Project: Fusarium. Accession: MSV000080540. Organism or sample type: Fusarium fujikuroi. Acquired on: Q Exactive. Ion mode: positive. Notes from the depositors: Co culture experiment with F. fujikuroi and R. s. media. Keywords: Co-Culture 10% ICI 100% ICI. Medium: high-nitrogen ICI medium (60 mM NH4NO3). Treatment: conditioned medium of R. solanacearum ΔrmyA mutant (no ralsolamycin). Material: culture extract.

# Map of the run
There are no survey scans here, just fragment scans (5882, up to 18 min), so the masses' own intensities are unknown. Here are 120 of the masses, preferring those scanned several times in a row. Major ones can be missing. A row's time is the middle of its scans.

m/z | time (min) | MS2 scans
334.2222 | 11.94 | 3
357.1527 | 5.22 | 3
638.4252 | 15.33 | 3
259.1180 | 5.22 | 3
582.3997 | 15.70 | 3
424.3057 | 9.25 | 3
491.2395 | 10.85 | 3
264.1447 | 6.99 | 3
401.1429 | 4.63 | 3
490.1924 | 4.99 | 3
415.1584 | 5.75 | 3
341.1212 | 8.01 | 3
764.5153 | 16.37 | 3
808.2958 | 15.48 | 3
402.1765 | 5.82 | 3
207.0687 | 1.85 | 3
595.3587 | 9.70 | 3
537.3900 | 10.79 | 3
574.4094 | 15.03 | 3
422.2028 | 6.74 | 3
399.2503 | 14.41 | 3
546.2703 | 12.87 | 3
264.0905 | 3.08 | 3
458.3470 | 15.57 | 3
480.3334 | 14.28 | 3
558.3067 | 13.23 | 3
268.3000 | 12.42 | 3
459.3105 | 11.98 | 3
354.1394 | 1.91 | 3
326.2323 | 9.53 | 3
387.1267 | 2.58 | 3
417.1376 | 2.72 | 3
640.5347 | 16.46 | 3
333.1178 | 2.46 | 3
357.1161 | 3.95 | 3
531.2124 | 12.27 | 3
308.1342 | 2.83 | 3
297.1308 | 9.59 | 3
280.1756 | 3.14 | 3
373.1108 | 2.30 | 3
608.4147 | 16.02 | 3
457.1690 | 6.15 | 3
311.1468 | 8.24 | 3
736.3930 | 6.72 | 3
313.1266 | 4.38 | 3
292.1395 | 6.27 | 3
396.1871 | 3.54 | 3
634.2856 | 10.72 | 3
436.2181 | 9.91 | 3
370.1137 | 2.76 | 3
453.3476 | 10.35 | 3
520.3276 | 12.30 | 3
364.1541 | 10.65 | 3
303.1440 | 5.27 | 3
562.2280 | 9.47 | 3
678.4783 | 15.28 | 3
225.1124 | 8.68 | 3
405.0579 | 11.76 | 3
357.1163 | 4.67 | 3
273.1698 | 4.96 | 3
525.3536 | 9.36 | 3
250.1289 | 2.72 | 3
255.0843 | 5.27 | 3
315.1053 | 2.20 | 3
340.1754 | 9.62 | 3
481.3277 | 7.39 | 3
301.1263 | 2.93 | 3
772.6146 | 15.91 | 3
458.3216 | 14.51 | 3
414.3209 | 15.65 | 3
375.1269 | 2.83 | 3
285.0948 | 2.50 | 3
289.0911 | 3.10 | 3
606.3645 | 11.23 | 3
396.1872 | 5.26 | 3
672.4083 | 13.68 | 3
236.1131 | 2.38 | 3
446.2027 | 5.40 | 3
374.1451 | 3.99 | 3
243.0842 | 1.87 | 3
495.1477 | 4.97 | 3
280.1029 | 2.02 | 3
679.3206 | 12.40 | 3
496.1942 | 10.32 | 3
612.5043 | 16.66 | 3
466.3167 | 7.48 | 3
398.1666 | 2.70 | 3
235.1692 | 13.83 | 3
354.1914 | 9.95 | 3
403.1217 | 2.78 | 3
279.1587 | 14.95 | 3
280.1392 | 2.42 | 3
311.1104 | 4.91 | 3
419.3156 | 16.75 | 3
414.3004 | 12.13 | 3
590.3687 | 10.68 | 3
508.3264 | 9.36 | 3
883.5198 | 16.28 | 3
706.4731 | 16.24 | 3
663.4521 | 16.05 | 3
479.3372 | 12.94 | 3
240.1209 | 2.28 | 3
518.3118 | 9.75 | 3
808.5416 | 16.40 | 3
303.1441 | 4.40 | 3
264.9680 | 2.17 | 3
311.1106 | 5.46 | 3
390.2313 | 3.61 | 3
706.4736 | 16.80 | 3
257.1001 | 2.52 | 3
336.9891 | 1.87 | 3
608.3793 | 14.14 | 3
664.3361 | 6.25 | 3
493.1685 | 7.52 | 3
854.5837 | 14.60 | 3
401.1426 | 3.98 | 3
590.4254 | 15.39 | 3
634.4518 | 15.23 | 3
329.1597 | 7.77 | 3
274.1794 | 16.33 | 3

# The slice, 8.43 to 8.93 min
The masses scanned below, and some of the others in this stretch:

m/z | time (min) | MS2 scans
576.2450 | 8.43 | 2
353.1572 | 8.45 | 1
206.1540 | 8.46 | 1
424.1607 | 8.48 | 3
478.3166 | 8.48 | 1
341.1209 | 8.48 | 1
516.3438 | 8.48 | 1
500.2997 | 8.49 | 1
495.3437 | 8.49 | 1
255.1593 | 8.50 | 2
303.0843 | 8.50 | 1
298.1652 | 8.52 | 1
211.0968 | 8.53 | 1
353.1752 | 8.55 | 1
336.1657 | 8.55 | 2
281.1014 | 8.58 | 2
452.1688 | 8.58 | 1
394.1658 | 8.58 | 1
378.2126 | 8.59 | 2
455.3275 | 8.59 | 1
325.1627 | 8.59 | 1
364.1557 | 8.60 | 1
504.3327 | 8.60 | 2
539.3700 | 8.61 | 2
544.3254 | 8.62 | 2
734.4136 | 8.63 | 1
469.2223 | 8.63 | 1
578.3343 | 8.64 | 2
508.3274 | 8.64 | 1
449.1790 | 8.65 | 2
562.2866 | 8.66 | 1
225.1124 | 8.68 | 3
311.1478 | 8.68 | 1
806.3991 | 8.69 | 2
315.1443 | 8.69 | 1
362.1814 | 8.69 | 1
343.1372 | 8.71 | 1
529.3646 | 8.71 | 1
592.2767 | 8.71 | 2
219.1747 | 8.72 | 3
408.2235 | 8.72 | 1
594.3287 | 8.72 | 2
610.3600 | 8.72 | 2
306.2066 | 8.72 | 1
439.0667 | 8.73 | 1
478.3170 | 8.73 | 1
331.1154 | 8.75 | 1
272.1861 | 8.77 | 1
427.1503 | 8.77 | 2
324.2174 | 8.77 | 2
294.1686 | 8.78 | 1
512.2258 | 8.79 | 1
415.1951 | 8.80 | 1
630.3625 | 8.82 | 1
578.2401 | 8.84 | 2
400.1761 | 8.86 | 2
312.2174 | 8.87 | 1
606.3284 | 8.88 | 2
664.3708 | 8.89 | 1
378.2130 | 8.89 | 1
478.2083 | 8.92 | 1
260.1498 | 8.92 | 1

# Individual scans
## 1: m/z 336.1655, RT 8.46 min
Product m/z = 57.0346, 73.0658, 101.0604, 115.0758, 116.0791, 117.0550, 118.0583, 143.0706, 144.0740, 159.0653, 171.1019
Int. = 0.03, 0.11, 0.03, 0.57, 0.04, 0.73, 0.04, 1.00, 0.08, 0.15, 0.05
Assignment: Likely formula C14H22O8 ([M+NH4]+, ion C14H26NO8+).
Peak assignments:
  m/z 171.1019 C9H15O3+
  m/z 159.0653 C7H11O4+
  m/z 117.0550 C5H9O3+
  m/z 115.0758 C6H11O2+
  m/z 73.0658 C4H9O+

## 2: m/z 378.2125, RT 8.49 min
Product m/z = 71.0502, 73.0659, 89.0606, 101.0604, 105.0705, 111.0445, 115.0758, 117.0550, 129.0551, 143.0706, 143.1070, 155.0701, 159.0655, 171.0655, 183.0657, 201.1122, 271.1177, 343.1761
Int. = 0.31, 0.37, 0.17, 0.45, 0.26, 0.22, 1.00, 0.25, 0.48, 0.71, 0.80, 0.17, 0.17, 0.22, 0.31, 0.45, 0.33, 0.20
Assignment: Likely formula C17H28O8 ([M+NH4]+, ion C17H32NO8+).
Peak assignments:
  m/z 343.1761 C17H27O7+
  m/z 201.1122 C10H17O4+
  m/z 183.0657 C9H11O4+
  m/z 171.0655 C8H11O4+
  m/z 159.0655 C7H11O4+
  m/z 155.0701 C8H11O3+
  m/z 143.1070 C8H15O2+
  m/z 129.0551 C6H9O3+
  m/z 117.0550 C5H9O3+
  m/z 115.0758 C6H11O2+
  m/z 111.0445 C6H7O2+
  m/z 105.0705 C8H9+
  m/z 101.0604 C5H9O2+
  m/z 89.0606 C4H9O2+
  m/z 73.0659 C4H9O+
  m/z 71.0502 C4H7O+

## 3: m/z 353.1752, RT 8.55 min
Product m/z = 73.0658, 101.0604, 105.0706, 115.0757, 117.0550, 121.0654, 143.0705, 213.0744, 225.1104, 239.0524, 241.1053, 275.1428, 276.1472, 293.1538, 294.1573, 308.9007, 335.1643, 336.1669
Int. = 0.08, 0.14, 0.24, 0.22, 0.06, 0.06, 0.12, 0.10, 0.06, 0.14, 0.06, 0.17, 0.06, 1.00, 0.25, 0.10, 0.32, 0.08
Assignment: Neutral losses: C2H4O2 to 293.1538. By mass alone: 117.0550 C5H9O3+, 105.0706 C8H9+, 101.0604 C5H9O2+, 73.0658 C4H9O+.

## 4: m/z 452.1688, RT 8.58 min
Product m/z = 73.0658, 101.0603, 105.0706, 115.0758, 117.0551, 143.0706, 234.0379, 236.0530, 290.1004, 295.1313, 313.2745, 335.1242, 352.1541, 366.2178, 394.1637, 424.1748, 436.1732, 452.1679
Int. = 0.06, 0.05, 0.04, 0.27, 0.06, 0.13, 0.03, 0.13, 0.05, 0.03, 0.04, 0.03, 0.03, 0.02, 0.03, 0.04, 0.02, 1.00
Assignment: Neutral losses: CO to 424.1748. Candidate ion formulas, none certain: C18H31NO10P+ 0.69; C23H27NNaO7+ 0.16. Under C18H31NO10P+: assigned product ions: 424.1748 C17H31NO9P+, 394.1637 C16H29NO8P+, 352.1541 C14H27NO7P+, 295.1313 C12H24O6P+, 290.1004 C8H21NO8P+, 236.0530 C4H15NO8P+, 234.0379 C4H13NO8P+, 117.0551 C5H9O3+, 115.0758 C6H11O2+, 105.0706 C8H9+, 101.0603 C5H9O2+, 73.0658 C4H9O+.

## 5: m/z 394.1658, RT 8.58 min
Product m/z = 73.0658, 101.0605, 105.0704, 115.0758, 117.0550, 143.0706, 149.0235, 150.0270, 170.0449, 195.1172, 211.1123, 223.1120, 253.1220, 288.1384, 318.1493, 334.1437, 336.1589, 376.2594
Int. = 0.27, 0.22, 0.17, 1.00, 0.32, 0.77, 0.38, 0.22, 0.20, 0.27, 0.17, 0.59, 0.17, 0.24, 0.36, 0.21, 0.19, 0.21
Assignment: Candidate ion formulas, none certain: C23H24NO5+ 0.52. If right, neutral C23H23NO5, [M+H]+. Under C23H24NO5+: fragments: 336.1589 C21H22NO3+, 334.1437 C21H20NO3+, 318.1493 C21H20NO2+, 288.1384 C20H18NO+, 253.1220 C17H17O2+, 223.1120 C16H15O+, 211.1123 C15H15O+, 195.1172 C15H15+, 170.0449 C7H8NO4+, 149.0235 C8H5O3+, 117.0550 C5H9O3+, 115.0758 C6H11O2+, 105.0704 C8H9+, 101.0605 C5H9O2+, 73.0658 C4H9O+.

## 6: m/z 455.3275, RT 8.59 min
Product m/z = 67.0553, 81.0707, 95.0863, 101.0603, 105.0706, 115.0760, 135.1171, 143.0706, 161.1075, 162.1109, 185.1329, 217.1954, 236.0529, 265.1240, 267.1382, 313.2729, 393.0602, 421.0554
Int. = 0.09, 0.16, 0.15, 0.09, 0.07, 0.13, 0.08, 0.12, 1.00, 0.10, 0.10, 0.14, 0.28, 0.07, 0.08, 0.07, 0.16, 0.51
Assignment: By mass alone: 161.1075 C10H13N2+, 135.1171 C10H15+, 105.0706 C8H9+, 95.0863 C7H11+, 81.0707 C6H9+, 67.0553 C5H7+.

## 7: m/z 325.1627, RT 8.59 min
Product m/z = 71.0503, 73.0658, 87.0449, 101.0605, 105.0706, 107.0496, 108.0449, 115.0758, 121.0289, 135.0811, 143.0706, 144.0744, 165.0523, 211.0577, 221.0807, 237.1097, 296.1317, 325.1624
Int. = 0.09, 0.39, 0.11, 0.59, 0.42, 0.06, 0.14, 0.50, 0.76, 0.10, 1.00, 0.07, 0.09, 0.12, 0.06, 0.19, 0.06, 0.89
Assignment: Best ion formula, uncertain: C15H26NaO6+. Another ion of the same compound would help confirm this.
Peak assignments:
  m/z 325.1624 C15H26NaO6+ (precursor)
  m/z 237.1097 C11H18NaO4+
  m/z 211.0577 C8H12NaO5+
  m/z 165.0523 C7H10NaO3+
  m/z 135.0811 C9H11O+
  m/z 121.0289 C7H5O2+
  m/z 115.0758 C6H11O2+
  m/z 107.0496 C7H7O+
  m/z 105.0706 C8H9+
  m/z 101.0605 C5H9O2+
  m/z 87.0449 C4H7O2+
  m/z 73.0658 C4H9O+
  m/z 71.0503 C4H7O+

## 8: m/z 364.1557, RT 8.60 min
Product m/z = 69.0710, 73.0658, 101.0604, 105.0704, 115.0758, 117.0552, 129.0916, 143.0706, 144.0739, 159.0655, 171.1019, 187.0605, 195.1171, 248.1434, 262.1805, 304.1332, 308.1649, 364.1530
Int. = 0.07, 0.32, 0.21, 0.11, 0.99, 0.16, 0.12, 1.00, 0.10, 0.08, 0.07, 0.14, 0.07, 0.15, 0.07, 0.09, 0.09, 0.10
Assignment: Best ion formula, uncertain: C22H22NO4+. This scan alone may not settle the call.
Peak assignments:
  m/z 364.1530 C22H22NO4+ (precursor)
  m/z 308.1649 C20H22NO2+
  m/z 304.1332 C20H18NO2+
  m/z 248.1434 C18H18N+
  m/z 195.1171 C15H15+
  m/z 171.1019 C9H15O3+
  m/z 159.0655 C7H11O4+
  m/z 129.0916 C7H13O2+
  m/z 117.0552 C5H9O3+
  m/z 115.0758 C6H11O2+
  m/z 105.0704 C8H9+
  m/z 101.0604 C5H9O2+
  m/z 73.0658 C4H9O+
  m/z 69.0710 C5H9+

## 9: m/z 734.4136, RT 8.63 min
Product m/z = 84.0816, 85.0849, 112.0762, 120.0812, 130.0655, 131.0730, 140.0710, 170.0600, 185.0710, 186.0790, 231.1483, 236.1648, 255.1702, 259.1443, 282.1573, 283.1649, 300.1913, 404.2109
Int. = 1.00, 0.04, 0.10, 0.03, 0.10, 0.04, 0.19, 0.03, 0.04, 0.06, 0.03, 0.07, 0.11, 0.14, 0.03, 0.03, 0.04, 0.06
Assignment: By mass alone: 130.0655 C9H8N+, 84.0816 C5H10N+.

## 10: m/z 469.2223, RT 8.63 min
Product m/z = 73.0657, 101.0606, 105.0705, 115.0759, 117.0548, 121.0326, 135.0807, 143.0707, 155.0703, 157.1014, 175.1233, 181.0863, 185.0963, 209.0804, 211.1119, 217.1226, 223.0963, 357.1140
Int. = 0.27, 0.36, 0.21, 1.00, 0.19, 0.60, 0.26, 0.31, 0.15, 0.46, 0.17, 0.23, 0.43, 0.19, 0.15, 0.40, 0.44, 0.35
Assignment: By mass alone: 157.1014 C12H13+, 117.0548 C5H9O3+, 105.0705 C8H9+, 101.0606 C5H9O2+, 73.0657 C4H9O+.

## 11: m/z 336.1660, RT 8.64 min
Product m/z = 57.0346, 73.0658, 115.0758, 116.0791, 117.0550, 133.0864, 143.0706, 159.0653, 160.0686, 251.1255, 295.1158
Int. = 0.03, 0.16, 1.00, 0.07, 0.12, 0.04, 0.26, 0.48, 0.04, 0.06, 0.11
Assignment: Likely formula C14H22O8 ([M+NH4]+, ion C14H26NO8+).
Peak assignments:
  m/z 159.0653 C7H11O4+
  m/z 133.0864 C6H13O3+
  m/z 117.0550 C5H9O3+
  m/z 115.0758 C6H11O2+
  m/z 73.0658 C4H9O+

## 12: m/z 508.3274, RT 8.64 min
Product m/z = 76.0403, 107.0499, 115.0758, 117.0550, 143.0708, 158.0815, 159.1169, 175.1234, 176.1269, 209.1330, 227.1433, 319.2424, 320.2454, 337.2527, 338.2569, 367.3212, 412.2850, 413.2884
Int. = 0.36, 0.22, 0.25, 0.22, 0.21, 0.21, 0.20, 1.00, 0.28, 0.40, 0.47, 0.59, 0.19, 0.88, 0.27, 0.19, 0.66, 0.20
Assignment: Likely formula C28H45NO7 ([M+H]+, ion C28H46NO7+). Class: Steroids and steroid derivatives.
Peak assignments:
  m/z 412.2850 C26H38NO3+
  m/z 367.3212 C23H43O3+
  m/z 227.1433 C16H19O+
  m/z 209.1330 C16H17+
  m/z 159.1169 C12H15+
  m/z 158.0815 C7H12NO3+
  m/z 117.0550 C5H9O3+
  m/z 115.0758 C6H11O2+
  m/z 107.0499 C7H7O+
  m/z 76.0403 C2H6NO2+

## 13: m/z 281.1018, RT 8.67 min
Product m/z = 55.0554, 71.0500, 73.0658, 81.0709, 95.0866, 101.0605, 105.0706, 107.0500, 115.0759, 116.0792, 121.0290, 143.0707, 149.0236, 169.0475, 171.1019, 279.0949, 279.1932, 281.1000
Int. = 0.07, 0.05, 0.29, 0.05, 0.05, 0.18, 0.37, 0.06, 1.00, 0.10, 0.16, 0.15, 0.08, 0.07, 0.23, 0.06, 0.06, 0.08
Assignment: Likely formula C14H16O6 ([M+H]+, ion C14H17O6+).
Peak assignments:
  m/z 281.1000 C14H17O6+ (precursor)
  m/z 149.0236 C8H5O3+
  m/z 121.0290 C7H5O2+
  m/z 115.0759 C6H11O2+
  m/z 107.0500 C7H7O+
  m/z 105.0706 C8H9+
  m/z 101.0605 C5H9O2+
  m/z 95.0866 C7H11+
  m/z 81.0709 C6H9+
  m/z 73.0658 C4H9O+
  m/z 71.0500 C4H7O+
  m/z 55.0554 C4H7+

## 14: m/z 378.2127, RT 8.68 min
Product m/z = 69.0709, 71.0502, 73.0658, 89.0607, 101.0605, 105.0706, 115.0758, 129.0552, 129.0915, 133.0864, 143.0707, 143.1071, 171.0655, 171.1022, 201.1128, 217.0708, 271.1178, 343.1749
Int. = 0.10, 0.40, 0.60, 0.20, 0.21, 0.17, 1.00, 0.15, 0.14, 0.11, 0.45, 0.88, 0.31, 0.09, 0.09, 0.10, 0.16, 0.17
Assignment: Likely formula C17H28O8 ([M+NH4]+, ion C17H32NO8+).
Peak assignments:
  m/z 343.1749 C17H27O7+
  m/z 217.0708 C9H13O6+
  m/z 201.1128 C10H17O4+
  m/z 171.1022 C9H15O3+
  m/z 171.0655 C8H11O4+
  m/z 143.1071 C8H15O2+
  m/z 133.0864 C6H13O3+
  m/z 129.0915 C7H13O2+
  m/z 129.0552 C6H9O3+
  m/z 115.0758 C6H11O2+
  m/z 105.0706 C8H9+
  m/z 101.0605 C5H9O2+
  m/z 89.0607 C4H9O2+
  m/z 73.0658 C4H9O+
  m/z 71.0502 C4H7O+
  m/z 69.0709 C5H9+

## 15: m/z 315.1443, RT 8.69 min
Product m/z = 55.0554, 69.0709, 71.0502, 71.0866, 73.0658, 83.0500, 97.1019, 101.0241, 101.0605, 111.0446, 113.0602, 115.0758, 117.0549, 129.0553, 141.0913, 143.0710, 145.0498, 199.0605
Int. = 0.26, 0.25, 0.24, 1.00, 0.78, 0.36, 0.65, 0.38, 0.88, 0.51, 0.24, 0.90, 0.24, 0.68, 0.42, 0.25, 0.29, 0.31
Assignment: By mass alone: 117.0549 C5H9O3+, 101.0605 C5H9O2+, 101.0241 C4H5O3+, 97.1019 C7H13+, 83.0500 C5H7O+, 73.0658 C4H9O+, 71.0866 C5H11+, 71.0502 C4H7O+, 69.0709 C5H9+, 55.0554 C4H7+.

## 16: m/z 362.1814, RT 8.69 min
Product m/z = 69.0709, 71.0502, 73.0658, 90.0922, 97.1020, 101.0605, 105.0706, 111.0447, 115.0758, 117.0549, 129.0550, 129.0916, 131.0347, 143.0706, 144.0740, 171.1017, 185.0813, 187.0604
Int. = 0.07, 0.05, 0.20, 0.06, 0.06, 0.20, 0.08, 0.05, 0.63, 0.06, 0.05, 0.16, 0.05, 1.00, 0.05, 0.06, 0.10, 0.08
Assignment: Likely formula C16H24O8 ([M+NH4]+, ion C16H28NO8+).
Peak assignments:
  m/z 187.0604 C8H11O5+
  m/z 185.0813 C9H13O4+
  m/z 171.1017 C9H15O3+
  m/z 131.0347 C5H7O4+
  m/z 129.0916 C7H13O2+
  m/z 129.0550 C6H9O3+
  m/z 117.0549 C5H9O3+
  m/z 115.0758 C6H11O2+
  m/z 111.0447 C6H7O2+
  m/z 105.0706 C8H9+
  m/z 101.0605 C5H9O2+
  m/z 97.1020 C7H13+
  m/z 73.0658 C4H9O+
  m/z 71.0502 C4H7O+
  m/z 69.0709 C5H9+

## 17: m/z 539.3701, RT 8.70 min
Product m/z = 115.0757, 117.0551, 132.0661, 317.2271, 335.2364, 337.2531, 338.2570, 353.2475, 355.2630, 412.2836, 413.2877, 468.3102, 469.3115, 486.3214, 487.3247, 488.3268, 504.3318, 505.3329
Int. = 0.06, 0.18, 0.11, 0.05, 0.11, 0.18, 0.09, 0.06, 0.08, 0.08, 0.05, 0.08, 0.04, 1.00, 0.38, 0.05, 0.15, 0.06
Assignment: Likely formula C29H47NO7 ([M+NH4]+, ion C29H51N2O7+). Class: Steroids and steroid derivatives.
Peak assignments:
  m/z 504.3318 C29H46NO6+
  m/z 486.3214 C29H44NO5+
  m/z 335.2364 C19H31N2O3+
  m/z 132.0661 C5H10NO3+
  m/z 117.0551 C5H9O3+
  m/z 115.0757 C6H11O2+

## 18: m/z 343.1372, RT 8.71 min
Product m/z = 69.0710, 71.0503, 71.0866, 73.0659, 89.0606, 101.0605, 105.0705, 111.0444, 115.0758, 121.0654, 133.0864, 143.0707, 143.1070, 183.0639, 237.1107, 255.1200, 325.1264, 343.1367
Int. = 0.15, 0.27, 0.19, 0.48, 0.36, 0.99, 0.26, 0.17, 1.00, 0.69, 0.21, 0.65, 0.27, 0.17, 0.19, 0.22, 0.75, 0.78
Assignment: Neutral losses: H2O to 325.1264. By mass alone: 105.0705 C8H9+, 101.0605 C5H9O2+, 89.0606 C4H9O2+, 73.0659 C4H9O+, 71.0866 C5H11+, 71.0503 C4H7O+, 69.0710 C5H9+.

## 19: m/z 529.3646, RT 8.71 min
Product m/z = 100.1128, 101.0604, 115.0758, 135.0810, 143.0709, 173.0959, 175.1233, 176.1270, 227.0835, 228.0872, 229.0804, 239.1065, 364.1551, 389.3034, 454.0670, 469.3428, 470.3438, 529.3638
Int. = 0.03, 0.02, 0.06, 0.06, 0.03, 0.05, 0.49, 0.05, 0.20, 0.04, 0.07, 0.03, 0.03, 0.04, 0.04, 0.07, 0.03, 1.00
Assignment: By mass alone: 101.0604 C5H9O2+, 100.1128 C6H14N+. Candidate ion formulas, none certain: C31H49N2O5+ 0.21.

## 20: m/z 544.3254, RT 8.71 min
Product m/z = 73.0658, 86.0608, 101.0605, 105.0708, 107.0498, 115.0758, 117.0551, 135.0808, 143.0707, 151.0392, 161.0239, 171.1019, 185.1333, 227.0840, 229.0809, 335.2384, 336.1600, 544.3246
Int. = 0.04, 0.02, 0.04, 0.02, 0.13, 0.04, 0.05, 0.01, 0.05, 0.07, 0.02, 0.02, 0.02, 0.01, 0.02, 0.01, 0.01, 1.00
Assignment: Appears at about the same time as scan 17, and together they fit one molecule, C29H47NO7, as [M+NH4]+ there and [M+Na]+ here. The ion is then C29H47NNaO7+.
Peak assignments:
  m/z 544.3246 C29H47NNaO7+ (precursor)
  m/z 185.1333 C14H17+
  m/z 171.1019 C9H15O3+
  m/z 161.0239 C9H5O3+
  m/z 151.0392 C8H7O3+
  m/z 135.0808 C9H11O+
  m/z 117.0551 C5H9O3+
  m/z 115.0758 C6H11O2+
  m/z 107.0498 C7H7O+
  m/z 105.0708 C8H9+
  m/z 101.0605 C5H9O2+
  m/z 86.0608 C4H8NO+
  m/z 73.0658 C4H9O+

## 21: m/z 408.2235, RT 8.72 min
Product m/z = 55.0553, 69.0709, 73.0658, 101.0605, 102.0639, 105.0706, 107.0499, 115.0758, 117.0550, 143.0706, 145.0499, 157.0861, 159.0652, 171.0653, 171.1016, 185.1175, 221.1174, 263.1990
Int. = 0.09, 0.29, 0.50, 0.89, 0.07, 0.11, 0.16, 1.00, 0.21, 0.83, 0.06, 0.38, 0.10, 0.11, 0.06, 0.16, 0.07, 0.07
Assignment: Likely formula C18H30O9 ([M+NH4]+, ion C18H34NO9+).
Peak assignments:
  m/z 221.1174 C13H17O3+
  m/z 185.1175 C10H17O3+
  m/z 171.1016 C9H15O3+
  m/z 171.0653 C8H11O4+
  m/z 159.0652 C7H11O4+
  m/z 157.0861 C8H13O3+
  m/z 145.0499 C6H9O4+
  m/z 117.0550 C5H9O3+
  m/z 115.0758 C6H11O2+
  m/z 107.0499 C7H7O+
  m/z 105.0706 C8H9+
  m/z 101.0605 C5H9O2+
  m/z 73.0658 C4H9O+
  m/z 69.0709 C5H9+
  m/z 55.0553 C4H7+

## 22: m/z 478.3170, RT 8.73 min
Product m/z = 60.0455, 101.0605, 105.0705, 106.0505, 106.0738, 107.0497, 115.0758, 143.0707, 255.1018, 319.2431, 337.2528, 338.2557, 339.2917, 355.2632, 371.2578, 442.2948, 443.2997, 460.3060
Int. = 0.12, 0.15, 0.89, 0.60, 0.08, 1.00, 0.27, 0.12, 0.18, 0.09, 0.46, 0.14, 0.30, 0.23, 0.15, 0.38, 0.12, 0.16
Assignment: Composition C27H44NO6+; not identified further. Class: Steroids and steroid derivatives.
Peak assignments:
  m/z 460.3060 C27H42NO5+
  m/z 442.2948 C27H40NO4+
  m/z 371.2578 C24H35O3+
  m/z 355.2632 C24H35O2+
  m/z 339.2917 C21H39O3+
  m/z 337.2528 C24H33O+
  m/z 319.2431 C24H31+
  m/z 255.1018 C16H15O3+
  m/z 115.0758 C6H11O2+
  m/z 107.0497 C7H7O+
  m/z 106.0505 C3H8NO3+
  m/z 105.0705 C8H9+
  m/z 101.0605 C5H9O2+
  m/z 60.0455 C2H6NO+

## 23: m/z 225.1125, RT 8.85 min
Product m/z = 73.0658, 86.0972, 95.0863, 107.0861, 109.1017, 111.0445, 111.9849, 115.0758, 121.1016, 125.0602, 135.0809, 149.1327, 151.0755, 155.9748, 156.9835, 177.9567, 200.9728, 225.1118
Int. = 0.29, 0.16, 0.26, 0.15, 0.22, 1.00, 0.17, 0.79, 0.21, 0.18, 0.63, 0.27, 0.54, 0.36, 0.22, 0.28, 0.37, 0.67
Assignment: By mass alone: 149.1327 C11H17+, 121.1016 C9H13+, 109.1017 C8H13+, 107.0861 C8H11+, 95.0863 C7H11+, 86.0972 C5H12N+, 73.0658 C4H9O+.

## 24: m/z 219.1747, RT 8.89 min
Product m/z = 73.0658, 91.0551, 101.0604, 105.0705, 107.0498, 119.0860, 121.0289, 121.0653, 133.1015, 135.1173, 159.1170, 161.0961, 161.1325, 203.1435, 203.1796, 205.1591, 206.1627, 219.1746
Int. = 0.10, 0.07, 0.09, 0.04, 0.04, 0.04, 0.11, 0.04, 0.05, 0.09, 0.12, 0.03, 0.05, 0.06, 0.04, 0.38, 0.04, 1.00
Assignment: Composition C15H23O+; not identified further.
Candidates for C15H24O2 [M+H-H2O]+, with the chance of each:
  2,6-di-tert-butyl-4-methoxyphenol, COc1cc(C(C)(C)C)c(O)c(C(C)(C)C)c1 0.12
  3,5-Di-tert-butyl-4-hydroxybenzyl alcohol, CC(C)(C)c1cc(CO)cc(C(C)(C)C)c1O 0.10
  none of these 0.78
Peak assignments:
  m/z 219.1746 C15H23O+ (precursor)
  m/z 205.1591 C14H21O+
  m/z 203.1435 C14H19O+
  m/z 161.1325 C12H17+
  m/z 161.0961 C11H13O+
  m/z 159.1170 C12H15+
  m/z 135.1173 C10H15+
  m/z 133.1015 C10H13+
  m/z 121.0653 C8H9O+
  m/z 119.0860 C9H11+
  m/z 107.0498 C7H7O+
  m/z 105.0705 C8H9+
  m/z 91.0551 C7H7+
  m/z 73.0658 C4H9O+

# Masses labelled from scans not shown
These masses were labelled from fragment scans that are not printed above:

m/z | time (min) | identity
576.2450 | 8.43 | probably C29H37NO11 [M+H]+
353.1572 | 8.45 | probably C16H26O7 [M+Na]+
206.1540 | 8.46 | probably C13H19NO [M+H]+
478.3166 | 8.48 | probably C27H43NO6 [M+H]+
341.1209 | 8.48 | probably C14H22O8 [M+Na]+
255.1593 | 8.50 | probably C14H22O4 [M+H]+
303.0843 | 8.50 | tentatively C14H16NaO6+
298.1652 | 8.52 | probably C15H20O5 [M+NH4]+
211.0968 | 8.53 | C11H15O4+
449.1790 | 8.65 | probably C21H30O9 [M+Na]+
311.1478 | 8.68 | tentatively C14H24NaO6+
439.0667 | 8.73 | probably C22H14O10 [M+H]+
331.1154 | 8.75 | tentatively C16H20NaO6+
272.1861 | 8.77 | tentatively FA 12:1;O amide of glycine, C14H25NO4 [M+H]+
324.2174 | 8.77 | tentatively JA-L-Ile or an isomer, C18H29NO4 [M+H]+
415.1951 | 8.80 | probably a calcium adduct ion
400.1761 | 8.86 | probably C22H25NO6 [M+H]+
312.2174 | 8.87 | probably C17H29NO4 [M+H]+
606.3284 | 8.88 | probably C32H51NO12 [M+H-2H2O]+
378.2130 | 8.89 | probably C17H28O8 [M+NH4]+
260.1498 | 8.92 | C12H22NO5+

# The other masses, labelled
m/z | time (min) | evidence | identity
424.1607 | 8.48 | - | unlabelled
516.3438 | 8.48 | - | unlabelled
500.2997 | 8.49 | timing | probably [M+Na]+ of the molecule that gives 478.3166 (C27H43NO6)
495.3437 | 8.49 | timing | probably [M+NH4]+ of the molecule that gives 478.3166 (C27H43NO6)
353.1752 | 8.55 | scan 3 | unlabelled
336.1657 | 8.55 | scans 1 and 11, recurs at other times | probably C14H22O8 [M+NH4]+ (perhaps background, or a peak's tail)
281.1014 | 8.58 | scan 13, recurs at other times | probably C14H16O6 [M+H]+ (perhaps background, or a peak's tail)
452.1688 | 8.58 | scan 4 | unlabelled
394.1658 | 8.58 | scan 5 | unlabelled
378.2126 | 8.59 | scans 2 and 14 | probably C17H28O8 [M+NH4]+
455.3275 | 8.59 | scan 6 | unlabelled
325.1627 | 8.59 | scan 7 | tentatively C15H26NaO6+
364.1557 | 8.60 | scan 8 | tentatively C22H22NO4+
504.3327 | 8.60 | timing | probably [M+H-H2O]+ of the molecule that gives 539.3700 (C29H47NO7)
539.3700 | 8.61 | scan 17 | probably C29H47NO7 [M+NH4]+
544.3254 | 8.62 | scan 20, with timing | probably [M+Na]+ of the molecule that gives 539.3700 (C29H47NO7)
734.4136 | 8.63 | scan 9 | unlabelled
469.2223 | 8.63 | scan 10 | unlabelled
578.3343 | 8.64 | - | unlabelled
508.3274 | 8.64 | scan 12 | probably C28H45NO7 [M+H]+
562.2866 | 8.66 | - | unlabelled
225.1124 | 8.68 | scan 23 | unlabelled
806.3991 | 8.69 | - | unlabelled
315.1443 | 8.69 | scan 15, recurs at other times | unlabelled (perhaps background, or a peak's tail)
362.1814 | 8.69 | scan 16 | probably C16H24O8 [M+NH4]+
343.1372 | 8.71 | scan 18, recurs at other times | unlabelled (perhaps background, or a peak's tail)
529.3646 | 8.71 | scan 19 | unlabelled
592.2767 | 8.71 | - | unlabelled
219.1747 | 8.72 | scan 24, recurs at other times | C15H23O+ (perhaps background, or a peak's tail)
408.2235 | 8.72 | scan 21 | probably C18H30O9 [M+NH4]+
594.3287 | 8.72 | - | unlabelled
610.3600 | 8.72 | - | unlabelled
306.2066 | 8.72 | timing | probably [M+H-H2O]+ of the molecule that gives 324.2174 (tentatively JA-L-Ile or an isomer)
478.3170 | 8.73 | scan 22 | C27H44NO6+
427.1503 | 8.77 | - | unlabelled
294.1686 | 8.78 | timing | probably [M+Na]+ of the molecule that gives 272.1861 (tentatively FA 12:1;O amide of glycine)
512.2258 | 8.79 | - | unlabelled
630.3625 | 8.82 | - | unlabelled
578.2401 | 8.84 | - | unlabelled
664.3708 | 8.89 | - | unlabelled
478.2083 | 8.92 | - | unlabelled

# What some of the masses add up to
- At 8.48 min, 3 masses probably come from one molecule, C27H43NO6: 478.3166 [M+H]+, 500.2997 [M+Na]+ and 495.3437 [M+NH4]+.
- At 8.61 min, 3 masses probably come from one molecule, C29H47NO7: 539.3700 [M+NH4]+, 544.3254 [M+Na]+ and 504.3327 [M+H-H2O]+.
- At 8.77 min, 2 masses probably come from one molecule, tentatively FA 12:1;O amide of glycine (C14H25NO4): 272.1861 [M+H]+ and 294.1686 [M+Na]+.
- At 8.77 min, 2 masses probably come from one molecule, tentatively JA-L-Ile or an isomer (C18H29NO4): 324.2174 [M+H]+ and 306.2066 [M+H-H2O]+.